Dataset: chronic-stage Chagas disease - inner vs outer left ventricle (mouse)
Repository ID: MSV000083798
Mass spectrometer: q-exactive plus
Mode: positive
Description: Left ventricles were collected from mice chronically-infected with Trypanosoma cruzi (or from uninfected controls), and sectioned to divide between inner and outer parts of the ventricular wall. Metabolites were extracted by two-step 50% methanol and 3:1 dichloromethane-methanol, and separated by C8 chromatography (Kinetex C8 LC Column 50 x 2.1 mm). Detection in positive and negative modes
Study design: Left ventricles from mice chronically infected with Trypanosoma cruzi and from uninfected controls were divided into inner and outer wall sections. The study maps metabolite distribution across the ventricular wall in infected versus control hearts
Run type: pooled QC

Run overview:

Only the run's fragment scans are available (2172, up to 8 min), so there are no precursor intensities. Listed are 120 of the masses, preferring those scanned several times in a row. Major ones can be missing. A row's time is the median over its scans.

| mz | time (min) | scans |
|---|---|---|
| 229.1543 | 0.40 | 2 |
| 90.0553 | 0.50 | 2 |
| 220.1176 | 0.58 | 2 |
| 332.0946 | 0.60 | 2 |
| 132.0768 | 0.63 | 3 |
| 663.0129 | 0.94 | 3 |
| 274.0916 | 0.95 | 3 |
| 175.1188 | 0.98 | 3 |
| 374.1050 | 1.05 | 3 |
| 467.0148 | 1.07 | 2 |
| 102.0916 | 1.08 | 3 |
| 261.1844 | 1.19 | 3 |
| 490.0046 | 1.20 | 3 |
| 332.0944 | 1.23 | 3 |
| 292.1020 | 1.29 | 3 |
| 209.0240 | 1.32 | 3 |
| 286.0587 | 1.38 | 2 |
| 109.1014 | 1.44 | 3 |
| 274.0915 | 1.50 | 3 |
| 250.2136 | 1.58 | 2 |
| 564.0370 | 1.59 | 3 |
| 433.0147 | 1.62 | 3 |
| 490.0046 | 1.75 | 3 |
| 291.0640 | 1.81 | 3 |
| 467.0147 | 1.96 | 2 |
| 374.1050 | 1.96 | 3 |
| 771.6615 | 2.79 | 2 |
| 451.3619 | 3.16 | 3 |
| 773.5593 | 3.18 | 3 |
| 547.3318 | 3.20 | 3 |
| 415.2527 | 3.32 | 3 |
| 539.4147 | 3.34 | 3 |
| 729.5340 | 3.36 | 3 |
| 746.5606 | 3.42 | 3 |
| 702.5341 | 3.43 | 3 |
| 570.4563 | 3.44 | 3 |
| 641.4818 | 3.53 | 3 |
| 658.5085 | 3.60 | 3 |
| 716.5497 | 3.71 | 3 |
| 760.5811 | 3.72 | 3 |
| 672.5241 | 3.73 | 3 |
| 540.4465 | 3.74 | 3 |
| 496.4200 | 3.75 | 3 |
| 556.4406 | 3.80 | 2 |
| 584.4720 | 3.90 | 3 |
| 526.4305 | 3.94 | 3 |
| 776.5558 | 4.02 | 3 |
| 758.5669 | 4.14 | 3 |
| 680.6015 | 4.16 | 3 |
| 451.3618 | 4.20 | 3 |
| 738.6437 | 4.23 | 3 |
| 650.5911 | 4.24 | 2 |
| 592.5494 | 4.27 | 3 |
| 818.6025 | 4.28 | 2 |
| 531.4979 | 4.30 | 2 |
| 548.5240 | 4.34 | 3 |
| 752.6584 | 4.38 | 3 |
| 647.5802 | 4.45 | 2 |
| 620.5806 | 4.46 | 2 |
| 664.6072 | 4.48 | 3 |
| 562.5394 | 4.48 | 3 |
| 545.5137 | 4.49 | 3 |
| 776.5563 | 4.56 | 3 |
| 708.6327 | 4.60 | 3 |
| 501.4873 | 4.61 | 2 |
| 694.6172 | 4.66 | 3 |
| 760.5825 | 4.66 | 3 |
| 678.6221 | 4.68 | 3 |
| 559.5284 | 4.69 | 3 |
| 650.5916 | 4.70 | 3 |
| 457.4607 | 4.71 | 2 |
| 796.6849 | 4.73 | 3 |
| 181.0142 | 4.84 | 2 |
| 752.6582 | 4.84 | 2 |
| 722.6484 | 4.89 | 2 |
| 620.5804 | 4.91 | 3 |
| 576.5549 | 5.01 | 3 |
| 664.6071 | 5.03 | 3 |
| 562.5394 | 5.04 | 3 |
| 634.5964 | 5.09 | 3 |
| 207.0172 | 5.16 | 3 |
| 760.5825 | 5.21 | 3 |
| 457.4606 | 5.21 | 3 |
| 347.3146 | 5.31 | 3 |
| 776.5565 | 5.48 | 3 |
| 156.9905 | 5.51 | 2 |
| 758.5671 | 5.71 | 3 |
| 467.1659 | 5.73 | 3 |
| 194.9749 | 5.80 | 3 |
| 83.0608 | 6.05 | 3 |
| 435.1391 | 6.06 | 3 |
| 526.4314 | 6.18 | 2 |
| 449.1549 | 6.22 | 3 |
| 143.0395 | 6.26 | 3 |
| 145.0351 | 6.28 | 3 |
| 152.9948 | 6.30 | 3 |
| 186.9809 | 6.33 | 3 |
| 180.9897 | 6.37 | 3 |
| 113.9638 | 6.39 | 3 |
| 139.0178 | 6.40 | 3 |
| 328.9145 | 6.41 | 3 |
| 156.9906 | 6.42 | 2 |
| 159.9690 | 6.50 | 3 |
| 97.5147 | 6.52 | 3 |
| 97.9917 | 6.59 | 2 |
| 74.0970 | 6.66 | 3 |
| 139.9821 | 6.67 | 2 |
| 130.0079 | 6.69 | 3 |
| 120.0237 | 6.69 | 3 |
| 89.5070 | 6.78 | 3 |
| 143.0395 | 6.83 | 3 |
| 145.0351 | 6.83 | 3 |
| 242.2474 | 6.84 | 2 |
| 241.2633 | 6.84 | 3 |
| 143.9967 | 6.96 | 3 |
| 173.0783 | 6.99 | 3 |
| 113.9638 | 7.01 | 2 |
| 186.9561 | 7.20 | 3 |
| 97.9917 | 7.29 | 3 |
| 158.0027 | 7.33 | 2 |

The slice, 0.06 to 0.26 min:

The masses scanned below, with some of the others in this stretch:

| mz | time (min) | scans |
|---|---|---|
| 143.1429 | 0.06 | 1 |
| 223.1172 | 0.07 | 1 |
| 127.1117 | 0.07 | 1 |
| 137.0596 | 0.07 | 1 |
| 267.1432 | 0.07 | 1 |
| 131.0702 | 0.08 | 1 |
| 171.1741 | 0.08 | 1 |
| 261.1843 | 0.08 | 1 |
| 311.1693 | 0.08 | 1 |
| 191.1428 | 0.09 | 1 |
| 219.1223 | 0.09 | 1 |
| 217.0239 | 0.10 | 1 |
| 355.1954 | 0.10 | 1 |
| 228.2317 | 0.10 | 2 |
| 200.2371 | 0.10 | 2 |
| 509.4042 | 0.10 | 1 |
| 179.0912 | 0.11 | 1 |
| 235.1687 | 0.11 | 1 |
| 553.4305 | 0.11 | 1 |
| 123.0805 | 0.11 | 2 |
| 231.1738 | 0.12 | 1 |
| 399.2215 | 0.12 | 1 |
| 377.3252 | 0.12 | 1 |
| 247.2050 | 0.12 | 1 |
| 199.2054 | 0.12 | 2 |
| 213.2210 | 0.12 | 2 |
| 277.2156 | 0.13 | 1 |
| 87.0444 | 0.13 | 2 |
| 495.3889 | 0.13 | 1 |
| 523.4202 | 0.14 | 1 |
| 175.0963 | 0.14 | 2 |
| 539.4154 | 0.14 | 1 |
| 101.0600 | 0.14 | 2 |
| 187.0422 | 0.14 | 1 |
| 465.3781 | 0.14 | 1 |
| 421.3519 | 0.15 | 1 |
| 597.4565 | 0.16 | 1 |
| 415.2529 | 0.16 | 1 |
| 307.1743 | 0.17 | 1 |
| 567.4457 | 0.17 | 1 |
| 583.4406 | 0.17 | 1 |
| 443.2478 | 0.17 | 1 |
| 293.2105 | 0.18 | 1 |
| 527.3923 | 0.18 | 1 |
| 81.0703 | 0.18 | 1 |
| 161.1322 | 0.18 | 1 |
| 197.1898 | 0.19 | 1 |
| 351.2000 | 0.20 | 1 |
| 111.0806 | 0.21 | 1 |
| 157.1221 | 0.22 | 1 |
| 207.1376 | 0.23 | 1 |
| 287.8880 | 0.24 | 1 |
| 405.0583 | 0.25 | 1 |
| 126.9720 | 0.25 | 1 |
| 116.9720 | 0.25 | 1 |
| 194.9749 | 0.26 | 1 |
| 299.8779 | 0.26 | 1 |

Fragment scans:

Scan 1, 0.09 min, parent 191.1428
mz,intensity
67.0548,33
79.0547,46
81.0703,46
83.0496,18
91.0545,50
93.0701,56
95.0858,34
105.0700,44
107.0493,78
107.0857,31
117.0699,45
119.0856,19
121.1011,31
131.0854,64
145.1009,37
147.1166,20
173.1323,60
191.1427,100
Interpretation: Composition C13H19O+; not identified further.
Peak formulas, by exact mass: 191.1427: C13H19O+ (precursor) | 173.1323: C13H17+ loss of H2O | 147.1166: C11H15+ loss of C2H4O | 145.1009: C11H13+ loss of C2H6O | 131.0854: C10H11+ loss of C3H8O | 121.1011: C9H13+ loss of C4H6O | 119.0856: C9H11+ loss of C4H8O | 117.0699: C9H9+ loss of C4H10O | 107.0857: C8H11+ loss of C5H8O | 107.0493: C7H7O+ loss of C6H12 | 105.0700: C8H9+ loss of C5H10O | 95.0858: C7H11+ loss of C6H8O | 93.0701: C7H9+ loss of C6H10O | 91.0545: C7H7+ | 83.0496: C5H7O+ | 81.0703: C6H9+ | 79.0547: C6H7+ | 67.0548: C5H7+

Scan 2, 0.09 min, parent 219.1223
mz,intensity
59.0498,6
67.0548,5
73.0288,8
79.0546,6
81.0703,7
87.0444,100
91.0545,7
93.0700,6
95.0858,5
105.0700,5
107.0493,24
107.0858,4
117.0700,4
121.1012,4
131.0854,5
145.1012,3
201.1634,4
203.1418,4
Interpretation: Best ion formula, uncertain: C10H19O5+.
Peak formulas, by exact mass: 121.1012: C9H13+ | 117.0700: C9H9+ | 107.0858: C8H11+ | 107.0493: C7H7O+ | 105.0700: C8H9+ | 95.0858: C7H11+ | 93.0700: C7H9+ | 91.0545: C7H7+ | 87.0444: C4H7O2+ | 81.0703: C6H9+ | 79.0546: C6H7+ | 73.0288: C3H5O2+ | 67.0548: C5H7+ | 59.0498: C3H7O+

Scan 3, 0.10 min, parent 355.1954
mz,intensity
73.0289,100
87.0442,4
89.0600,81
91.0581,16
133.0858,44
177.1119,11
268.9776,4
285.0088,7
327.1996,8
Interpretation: Likely formula C15H30O9 ([M+H]+, ion C15H31O9+).
Peak formulas, by exact mass: 177.1119: C8H17O4+ | 89.0600: C4H9O2+ | 73.0289: C3H5O2+
Structure candidates for C15H30O9 [M+H]+, most likely first: 0.22 O=COCCOCCOCCOCCOCCOCCOCCO (in silico) | 0.78 something else

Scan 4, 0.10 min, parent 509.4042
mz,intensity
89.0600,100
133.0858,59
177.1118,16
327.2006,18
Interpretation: Likely formula C27H56O8 ([M+H]+, ion C27H57O8+). Likely class: Organooxygen compounds.
Peak formulas, by exact mass: 327.2006: C14H31O8+
Structure candidates for C27H56O8 [M+H]+, most likely first: 0.17 CCCCCCCCCCCCCOCCOCCOCCOCCOCCOCCOCCO | 0.08 CCCCCCCCCCCC(C)OCCOCCOCCOCCOCCOCCOCCO (in silico) | 0.04 CC(C)CCCCCCCCCCOCCOCCOCCOCCOCCOCCOCCO | 0.71 something else

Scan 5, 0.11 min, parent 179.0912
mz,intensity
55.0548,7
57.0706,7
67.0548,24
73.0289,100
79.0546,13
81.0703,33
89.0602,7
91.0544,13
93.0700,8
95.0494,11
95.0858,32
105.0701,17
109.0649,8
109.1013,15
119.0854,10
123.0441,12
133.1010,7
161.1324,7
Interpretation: Best ion formula, uncertain: C7H15O5+.
Peak formulas, by exact mass: 95.0494: C6H7O+ | 89.0602: C4H9O2+ loss of C3H6O3 | 81.0703: C6H9+ | 79.0546: C6H7+ | 73.0289: C3H5O2+ | 67.0548: C5H7+ | 57.0706: C4H9+ | 55.0548: C4H7+
Structure candidates for C7H14O5 [M+H]+, most likely first: 0.13 2-[2-(2-hydroxyethoxy)ethoxy]ethyl formate, O=COCCOCCOCCO | 0.87 something else

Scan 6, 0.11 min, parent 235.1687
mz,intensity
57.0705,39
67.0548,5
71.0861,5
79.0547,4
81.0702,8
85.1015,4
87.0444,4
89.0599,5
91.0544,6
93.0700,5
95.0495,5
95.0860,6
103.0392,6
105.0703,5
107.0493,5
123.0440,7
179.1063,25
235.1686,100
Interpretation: Composition C15H23O2+; not identified further.
Peak formulas, by exact mass: 235.1686: C15H23O2+ (precursor) | 179.1063: C11H15O2+ loss of C4H8 | 123.0440: C7H7O2+ | 107.0493: C7H7O+ | 105.0703: C8H9+ | 95.0860: C7H11+ | 95.0495: C6H7O+ | 93.0700: C7H9+ | 91.0544: C7H7+ | 87.0444: C4H7O2+ | 85.1015: C6H13+ | 81.0702: C6H9+ | 79.0547: C6H7+ | 71.0861: C5H11+ | 67.0548: C5H7+ | 57.0705: C4H9+

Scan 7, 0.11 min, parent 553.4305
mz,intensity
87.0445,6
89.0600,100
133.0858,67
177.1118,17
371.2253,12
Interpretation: Likely formula C29H60O9 ([M+H]+, ion C29H61O9+).
Peak formulas, by exact mass: 177.1118: C8H17O4+ | 89.0600: C4H9O2+ | 87.0445: C4H7O2+
Structure candidates for C29H60O9 [M+H]+, most likely first: 0.14 CCCCCCCCCCCC(C)OCCOCCOCCOCCOCCOCCOCCOCCO | 0.11 CCCCCCCCCCCCCOCCOCCOCCOCCOCCOCCOCCOCCO | 0.75 something else

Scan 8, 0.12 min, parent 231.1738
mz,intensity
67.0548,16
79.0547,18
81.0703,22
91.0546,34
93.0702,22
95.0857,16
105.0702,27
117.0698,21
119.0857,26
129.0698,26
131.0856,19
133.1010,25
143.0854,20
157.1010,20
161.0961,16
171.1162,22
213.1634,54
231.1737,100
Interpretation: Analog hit: Prostaglandin A1 | CCCCCC(O)C=CC1C=CC(=O)C1CCCCCCC(=O)O | [M+H-H2O]+ | delta -88.0524 | -C4H8O2. 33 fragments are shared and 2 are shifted. Ion formula C16H23O+. The link is tentative.
Peak formulas, by exact mass: 231.1737: C16H23O+ (precursor) | 213.1634: C16H21+ loss of H2O | 171.1162: C13H15+ loss of C3H8O | 161.0961: C11H13O+ loss of C5H10 | 157.1010: C12H13+ loss of C4H10O | 143.0854: C11H11+ loss of C5H12O | 131.0856: C10H11+ | 129.0698: C10H9+ | 119.0857: C9H11+ | 117.0698: C9H9+ | 105.0702: C8H9+ | 95.0857: C7H11+ | 93.0702: C7H9+ | 91.0546: C7H7+ | 81.0703: C6H9+ | 79.0547: C6H7+ | 67.0548: C5H7+

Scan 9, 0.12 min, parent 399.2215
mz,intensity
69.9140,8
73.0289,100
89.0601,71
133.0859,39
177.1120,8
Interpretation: Likely formula C17H34O10 ([M+H]+, ion C17H35O10+).
Peak formulas, by exact mass: 177.1120: C8H17O4+ | 89.0601: C4H9O2+ | 73.0289: C3H5O2+
Structure candidates for C17H34O10 [M+H]+, most likely first: 0.17 O=COCCOCCOCCOCCOCCOCCOCCOCCO (in silico) | 0.15 O=C(O)CCOCCOCCOCCOCCOCCOCCOCCO | 0.68 something else

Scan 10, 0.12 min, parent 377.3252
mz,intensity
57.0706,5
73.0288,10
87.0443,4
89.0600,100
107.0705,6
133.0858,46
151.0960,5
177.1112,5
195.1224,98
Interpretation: Likely formula C21H44O5 ([M+H]+, ion C21H45O5+).
Peak formulas, by exact mass: 195.1224: C8H19O5+ | 151.0960: C6H15O4+ | 107.0705: C4H11O3+ | 87.0443: C4H7O2+ | 73.0288: C3H5O2+ | 57.0706: C4H9+
Structure candidates for C21H44O5 [M+H]+, most likely first: 0.46 2-[2-[2-(2-tridecoxyethoxy)ethoxy]ethoxy]ethanol, CCCCCCCCCCCCCOCCOCCOCCOCCO | 0.03 2-[2-[2-[2-(11-methyldodecoxy)ethoxy]ethoxy]ethoxy]ethanol, CC(C)CCCCCCCCCCOCCOCCOCCOCCO | 0.51 something else

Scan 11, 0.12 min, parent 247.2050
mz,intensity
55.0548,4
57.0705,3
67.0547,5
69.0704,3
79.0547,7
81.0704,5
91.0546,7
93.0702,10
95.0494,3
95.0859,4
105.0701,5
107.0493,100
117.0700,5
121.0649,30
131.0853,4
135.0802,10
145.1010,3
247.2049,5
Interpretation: Composition C17H27O+; not identified further.
Peak formulas, by exact mass: 247.2049: C17H27O+ (precursor) | 135.0802: C9H11O+ | 131.0853: C10H11+ | 121.0649: C8H9O+ | 117.0700: C9H9+ | 107.0493: C7H7O+ | 105.0701: C8H9+ | 95.0859: C7H11+ | 93.0702: C7H9+ | 91.0546: C7H7+ | 81.0704: C6H9+ | 79.0547: C6H7+ | 67.0547: C5H7+ | 55.0548: C4H7+

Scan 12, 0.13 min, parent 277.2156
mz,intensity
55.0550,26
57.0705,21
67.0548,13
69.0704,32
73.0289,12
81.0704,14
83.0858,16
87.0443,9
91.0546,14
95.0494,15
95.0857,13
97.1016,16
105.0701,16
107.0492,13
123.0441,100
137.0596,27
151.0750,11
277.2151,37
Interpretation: Composition C18H29O2+; not identified further.
Peak formulas, by exact mass: 277.2151: C18H29O2+ (precursor) | 151.0750: C9H11O2+ | 137.0596: C8H9O2+ | 123.0441: C7H7O2+ | 107.0492: C7H7O+ | 105.0701: C8H9+ | 97.1016: C7H13+ | 95.0857: C7H11+ | 95.0494: C6H7O+ | 91.0546: C7H7+ | 87.0443: C4H7O2+ | 83.0858: C6H11+ | 81.0704: C6H9+ | 73.0289: C3H5O2+ | 69.0704: C5H9+ | 67.0548: C5H7+ | 57.0705: C4H9+ | 55.0550: C4H7+
Structure candidates, most likely first: 0.24 2-dodecylcyclohexa-2,5-diene-1,4-dione, CCCCCCCCCCCCC1=CC(=O)C=CC1=O as [M+H]+ | 0.10 3-dodecylcyclohexa-3,5-diene-1,2-dione, CCCCCCCCCCCCC1=CC=CC(=O)C1=O as [M+H]+ | 0.04 CCCCCCCCCCCCC1=CC(=O)C(=O)C=C1 as [M+H]+ (in silico) | 0.04 4-(1-hydroxydodecyl)benzene-1,2-diol, CCCCCCCCCCCC(O)c1ccc(O)c(O)c1 as [M+H-H2O]+ | 0.58 something else

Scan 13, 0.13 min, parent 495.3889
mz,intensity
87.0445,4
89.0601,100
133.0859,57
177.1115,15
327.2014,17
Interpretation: Likely formula C26H54O8 ([M+H]+, ion C26H55O8+).
Peak formulas, by exact mass: 327.2014: C14H31O8+ | 177.1115: C8H17O4+ | 89.0601: C4H9O2+ | 87.0445: C4H7O2+
Structure candidates for C26H54O8 [M+H]+, most likely first: 0.37 Dodecylheptaglycol, CCCCCCCCCCCCOCCOCCOCCOCCOCCOCCOCCO | 0.04 CCCCCCCC(CCCC)OCCOCCOCCOCCOCCOCCOCCO | 0.03 CCCCCCCCCCC(C)OCCOCCOCCOCCOCCOCCOCCO (in silico) | 0.56 something else

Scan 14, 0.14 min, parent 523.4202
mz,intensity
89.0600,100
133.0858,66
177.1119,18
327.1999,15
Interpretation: Likely formula C28H58O8 ([M+H]+, ion C28H59O8+).

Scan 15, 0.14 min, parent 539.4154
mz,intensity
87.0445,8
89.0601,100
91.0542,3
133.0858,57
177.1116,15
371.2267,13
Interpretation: [M+H]+ of C28H58O9; a weak lead is Octaethylene glycol monododecyl ether, CCCCCCCCCCCCOCCOCCOCCOCCOCCOCCOCCOCCO or something close to it.
Peak formulas, by exact mass: 371.2267: C16H35O9+ | 177.1116: C8H17O4+ | 89.0601: C4H9O2+ | 87.0445: C4H7O2+
Structure candidates for C28H58O9 [M+H]+, most likely first: 0.46 Octaethylene glycol monododecyl ether, CCCCCCCCCCCCOCCOCCOCCOCCOCCOCCOCCOCCO | 0.54 something else

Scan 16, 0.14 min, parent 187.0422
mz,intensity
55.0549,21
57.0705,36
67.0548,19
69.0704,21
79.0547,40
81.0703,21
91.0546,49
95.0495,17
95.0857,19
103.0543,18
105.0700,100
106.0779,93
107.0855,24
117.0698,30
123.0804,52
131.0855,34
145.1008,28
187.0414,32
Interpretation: Likely formula C8H10O3S ([M+H]+, ion C8H11O3S+).
Peak formulas, by exact mass: 187.0414: C8H11O3S+ (precursor) | 123.0804: C8H11O+ loss of O2S | 107.0855: C8H11+ loss of SO3 | 106.0779: C8H10+• | 105.0700: C8H9+ loss of H2O3S | 103.0543: C8H7+ | 95.0857: C7H11+ loss of CO3S | 95.0495: C6H7O+ loss of C2H4O2S | 91.0546: C7H7+ loss of CH4O3S | 81.0703: C6H9+ | 79.0547: C6H7+ | 69.0704: C5H9+ | 67.0548: C5H7+ | 57.0705: C4H9+ | 55.0549: C4H7+
Structure candidates for C8H10O3S [M+H]+, most likely first: 0.12 3,5-dimethylbenzenesulfonic acid, Cc1cc(C)cc(S(=O)(=O)O)c1 | 0.07 3,4-dimethylbenzenesulfonic acid, Cc1ccc(S(=O)(=O)O)cc1C | 0.81 something else

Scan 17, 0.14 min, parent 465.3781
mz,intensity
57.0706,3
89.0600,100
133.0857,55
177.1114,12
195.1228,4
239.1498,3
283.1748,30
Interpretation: Likely formula C25H52O7 ([M+H]+, ion C25H53O7+). Likely class: Organooxygen compounds.
Peak formulas, by exact mass: 283.1748: C12H27O7+
Structure candidates for C25H52O7 [M+H]+, most likely first: 0.18 CCCCCCCCCCCCCOCCOCCOCCOCCOCCOCCO | 0.09 CCCCCCCCCCCC(C)OCCOCCOCCOCCOCCOCCO (in silico) | 0.73 something else

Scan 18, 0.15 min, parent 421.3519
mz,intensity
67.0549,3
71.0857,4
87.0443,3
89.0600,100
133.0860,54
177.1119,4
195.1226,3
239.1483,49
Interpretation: Likely formula C23H48O6 ([M+H]+, ion C23H49O6+). Likely class: Organooxygen compounds.
Peak formulas, by exact mass: 239.1483: C10H23O6+
Structure candidates for C23H48O6 [M+H]+, most likely first: 0.16 2-[2-[2-[2-(2-tridecoxyethoxy)ethoxy]ethoxy]ethoxy]ethanol, CCCCCCCCCCCCCOCCOCCOCCOCCOCCO | 0.08 CCCCCCCCCCCC(C)OCCOCCOCCOCCOCCO (in silico) | 0.76 something else

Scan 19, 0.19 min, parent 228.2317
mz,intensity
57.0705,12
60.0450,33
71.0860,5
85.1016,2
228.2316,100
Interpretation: Likely formula C14H29NO ([M+H]+, ion C14H30NO+).
Peak formulas, by exact mass: 228.2316: C14H30NO+ (precursor) | 85.1016: C6H13+ | 71.0860: C5H11+ | 60.0450: C2H6NO+ | 57.0705: C4H9+
Structure candidates for C14H29NO [M+H]+, most likely first: 0.32 N-dodecylacetamide, CCCCCCCCCCCCNC(C)=O | 0.68 something else

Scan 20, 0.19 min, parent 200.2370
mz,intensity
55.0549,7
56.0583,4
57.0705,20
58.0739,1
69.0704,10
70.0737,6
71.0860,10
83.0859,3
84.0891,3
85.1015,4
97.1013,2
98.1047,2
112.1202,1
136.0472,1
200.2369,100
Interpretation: Composition C13H30N+; not identified further.
Peak formulas, by exact mass: 200.2369: C13H30N+ (precursor) | 97.1013: C7H13+ | 85.1015: C6H13+ | 83.0859: C6H11+ | 71.0860: C5H11+ | 69.0704: C5H9+ | 57.0705: C4H9+ | 55.0549: C4H7+

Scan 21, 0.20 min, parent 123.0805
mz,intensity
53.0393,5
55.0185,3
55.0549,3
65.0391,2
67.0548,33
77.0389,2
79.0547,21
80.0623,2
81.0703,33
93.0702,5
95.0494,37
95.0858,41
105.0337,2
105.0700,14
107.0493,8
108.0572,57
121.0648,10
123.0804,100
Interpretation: Composition C8H11O+; not identified further.
Peak formulas, by exact mass: 123.0804: C8H11O+ (precursor) | 108.0572: C7H8O+• | 107.0493: C7H7O+ loss of CH4 | 105.0700: C8H9+ loss of H2O | 95.0858: C7H11+ loss of CO | 95.0494: C6H7O+ loss of C2H4 | 93.0702: C7H9+ loss of CH2O | 81.0703: C6H9+ loss of C2H2O | 79.0547: C6H7+ loss of C2H4O | 67.0548: C5H7+ loss of C3H4O | 65.0391: C5H5+ loss of C3H6O | 55.0549: C4H7+ loss of C4H4O | 55.0185: C3H3O+ loss of C5H8 | 53.0393: C4H5+ loss of C4H6O

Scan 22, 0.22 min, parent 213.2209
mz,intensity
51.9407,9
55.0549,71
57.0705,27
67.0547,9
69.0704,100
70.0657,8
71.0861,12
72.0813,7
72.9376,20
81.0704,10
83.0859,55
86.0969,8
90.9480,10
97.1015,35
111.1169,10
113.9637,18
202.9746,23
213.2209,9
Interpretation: Likely formula C14H28O ([M+H]+, ion C14H29O+).
Peak formulas, by exact mass: 213.2209: C14H29O+ (precursor) | 111.1169: C8H15+ | 97.1015: C7H13+ | 83.0859: C6H11+ | 81.0704: C6H9+ | 71.0861: C5H11+ | 69.0704: C5H9+ | 67.0547: C5H7+ | 57.0705: C4H9+ | 55.0549: C4H7+

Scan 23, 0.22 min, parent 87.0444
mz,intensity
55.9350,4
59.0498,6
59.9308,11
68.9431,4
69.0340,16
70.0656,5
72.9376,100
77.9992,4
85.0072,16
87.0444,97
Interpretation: Likely formula C4H6O2 ([M+H]+, ion C4H7O2+).

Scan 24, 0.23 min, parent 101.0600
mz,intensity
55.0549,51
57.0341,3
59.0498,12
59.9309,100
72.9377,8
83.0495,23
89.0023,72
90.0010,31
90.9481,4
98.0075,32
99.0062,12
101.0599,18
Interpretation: Composition C5H9O2+; not identified further. This scan alone may not settle the call. Much of the strong signal is not assigned to this ion.

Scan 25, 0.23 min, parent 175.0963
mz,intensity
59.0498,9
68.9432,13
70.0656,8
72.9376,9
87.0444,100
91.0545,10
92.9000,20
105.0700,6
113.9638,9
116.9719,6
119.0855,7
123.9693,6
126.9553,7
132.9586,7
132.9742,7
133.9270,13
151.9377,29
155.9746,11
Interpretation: Best ion formula, uncertain: C8H15O4+.
Peak formulas, by exact mass: 91.0545: C7H7+ | 87.0444: C4H7O2+ loss of C4H8O2 | 59.0498: C3H7O+
Structure candidates for C8H14O4 [M+H]+, most likely first: 0.06 Fructone, CCOC(=O)CC1(C)OCCO1 | 0.04 propyl 1,4-dioxane-2-carboxylate, CCCOC(=O)C1COCCO1 | 0.90 something else

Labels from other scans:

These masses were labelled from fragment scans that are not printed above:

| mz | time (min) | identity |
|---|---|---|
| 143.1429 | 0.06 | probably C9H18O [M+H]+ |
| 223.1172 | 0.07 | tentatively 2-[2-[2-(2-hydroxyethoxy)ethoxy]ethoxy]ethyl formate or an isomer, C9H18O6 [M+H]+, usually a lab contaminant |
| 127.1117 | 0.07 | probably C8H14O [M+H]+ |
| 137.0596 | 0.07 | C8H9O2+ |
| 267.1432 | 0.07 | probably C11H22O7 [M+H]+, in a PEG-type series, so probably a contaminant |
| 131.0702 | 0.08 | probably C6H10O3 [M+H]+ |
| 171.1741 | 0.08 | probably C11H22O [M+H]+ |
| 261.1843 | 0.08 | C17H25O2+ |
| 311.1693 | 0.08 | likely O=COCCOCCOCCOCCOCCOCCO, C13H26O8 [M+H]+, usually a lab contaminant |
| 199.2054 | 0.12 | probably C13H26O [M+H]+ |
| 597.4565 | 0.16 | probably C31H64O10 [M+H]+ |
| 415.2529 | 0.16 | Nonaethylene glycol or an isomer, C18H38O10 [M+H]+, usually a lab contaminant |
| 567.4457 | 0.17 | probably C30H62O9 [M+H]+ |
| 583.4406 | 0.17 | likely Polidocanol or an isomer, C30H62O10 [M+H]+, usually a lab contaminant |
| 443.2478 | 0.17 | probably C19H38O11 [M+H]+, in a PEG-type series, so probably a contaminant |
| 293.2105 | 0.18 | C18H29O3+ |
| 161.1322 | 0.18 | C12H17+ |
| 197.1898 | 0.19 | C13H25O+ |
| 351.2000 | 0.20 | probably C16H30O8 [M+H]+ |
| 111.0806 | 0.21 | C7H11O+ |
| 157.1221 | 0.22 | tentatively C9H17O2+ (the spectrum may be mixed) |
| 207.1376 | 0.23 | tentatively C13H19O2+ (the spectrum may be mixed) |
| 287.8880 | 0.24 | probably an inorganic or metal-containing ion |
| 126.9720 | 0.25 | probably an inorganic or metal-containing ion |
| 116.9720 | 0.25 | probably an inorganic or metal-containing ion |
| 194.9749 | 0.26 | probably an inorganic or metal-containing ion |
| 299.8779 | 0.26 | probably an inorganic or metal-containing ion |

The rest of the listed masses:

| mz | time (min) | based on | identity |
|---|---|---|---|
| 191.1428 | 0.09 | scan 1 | C13H19O+ |
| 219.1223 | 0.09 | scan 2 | tentatively C10H19O5+ |
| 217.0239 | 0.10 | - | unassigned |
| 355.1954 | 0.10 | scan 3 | probably C15H30O9 [M+H]+, in a PEG-type series, so probably a contaminant |
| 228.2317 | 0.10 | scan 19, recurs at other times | probably C14H29NO [M+H]+ (perhaps background, or a peak's tail) |
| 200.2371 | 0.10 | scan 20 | C13H30N+ |
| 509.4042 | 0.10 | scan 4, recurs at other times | probably C27H56O8 [M+H]+ (perhaps background, or a peak's tail) |
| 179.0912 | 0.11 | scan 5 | tentatively C7H15O5+, in a PEG-type series, so probably a contaminant |
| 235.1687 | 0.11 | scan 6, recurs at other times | C15H23O2+ (perhaps background, or a peak's tail) |
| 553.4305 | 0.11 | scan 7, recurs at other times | probably C29H60O9 [M+H]+ (perhaps background, or a peak's tail) |
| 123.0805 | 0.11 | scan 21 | C8H11O+ |
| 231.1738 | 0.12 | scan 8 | C16H23O+ |
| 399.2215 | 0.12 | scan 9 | probably C17H34O10 [M+H]+, in a PEG-type series, so probably a contaminant |
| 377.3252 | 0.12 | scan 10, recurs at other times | probably C21H44O5 [M+H]+ (perhaps background, or a peak's tail) |
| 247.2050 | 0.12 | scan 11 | C17H27O+ |
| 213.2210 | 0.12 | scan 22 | probably C14H28O [M+H]+ |
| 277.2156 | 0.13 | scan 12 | C18H29O2+ |
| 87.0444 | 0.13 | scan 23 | probably C4H6O2 [M+H]+ |
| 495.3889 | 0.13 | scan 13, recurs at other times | probably C26H54O8 [M+H]+ (perhaps background, or a peak's tail) |
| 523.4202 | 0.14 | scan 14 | probably C28H58O8 [M+H]+ |
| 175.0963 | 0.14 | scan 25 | tentatively C8H15O4+ |
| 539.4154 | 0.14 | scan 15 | tentatively Octaethylene glycol monododecyl ether or an isomer, C28H58O9 [M+H]+, usually a lab contaminant |
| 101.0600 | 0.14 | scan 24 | probably C5H9O2+ (the spectrum may be mixed) |
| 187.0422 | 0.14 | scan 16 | probably C8H10O3S [M+H]+ |
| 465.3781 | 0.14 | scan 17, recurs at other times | probably C25H52O7 [M+H]+ (perhaps background, or a peak's tail) |
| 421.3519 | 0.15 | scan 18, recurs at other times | probably C23H48O6 [M+H]+ (perhaps background, or a peak's tail) |
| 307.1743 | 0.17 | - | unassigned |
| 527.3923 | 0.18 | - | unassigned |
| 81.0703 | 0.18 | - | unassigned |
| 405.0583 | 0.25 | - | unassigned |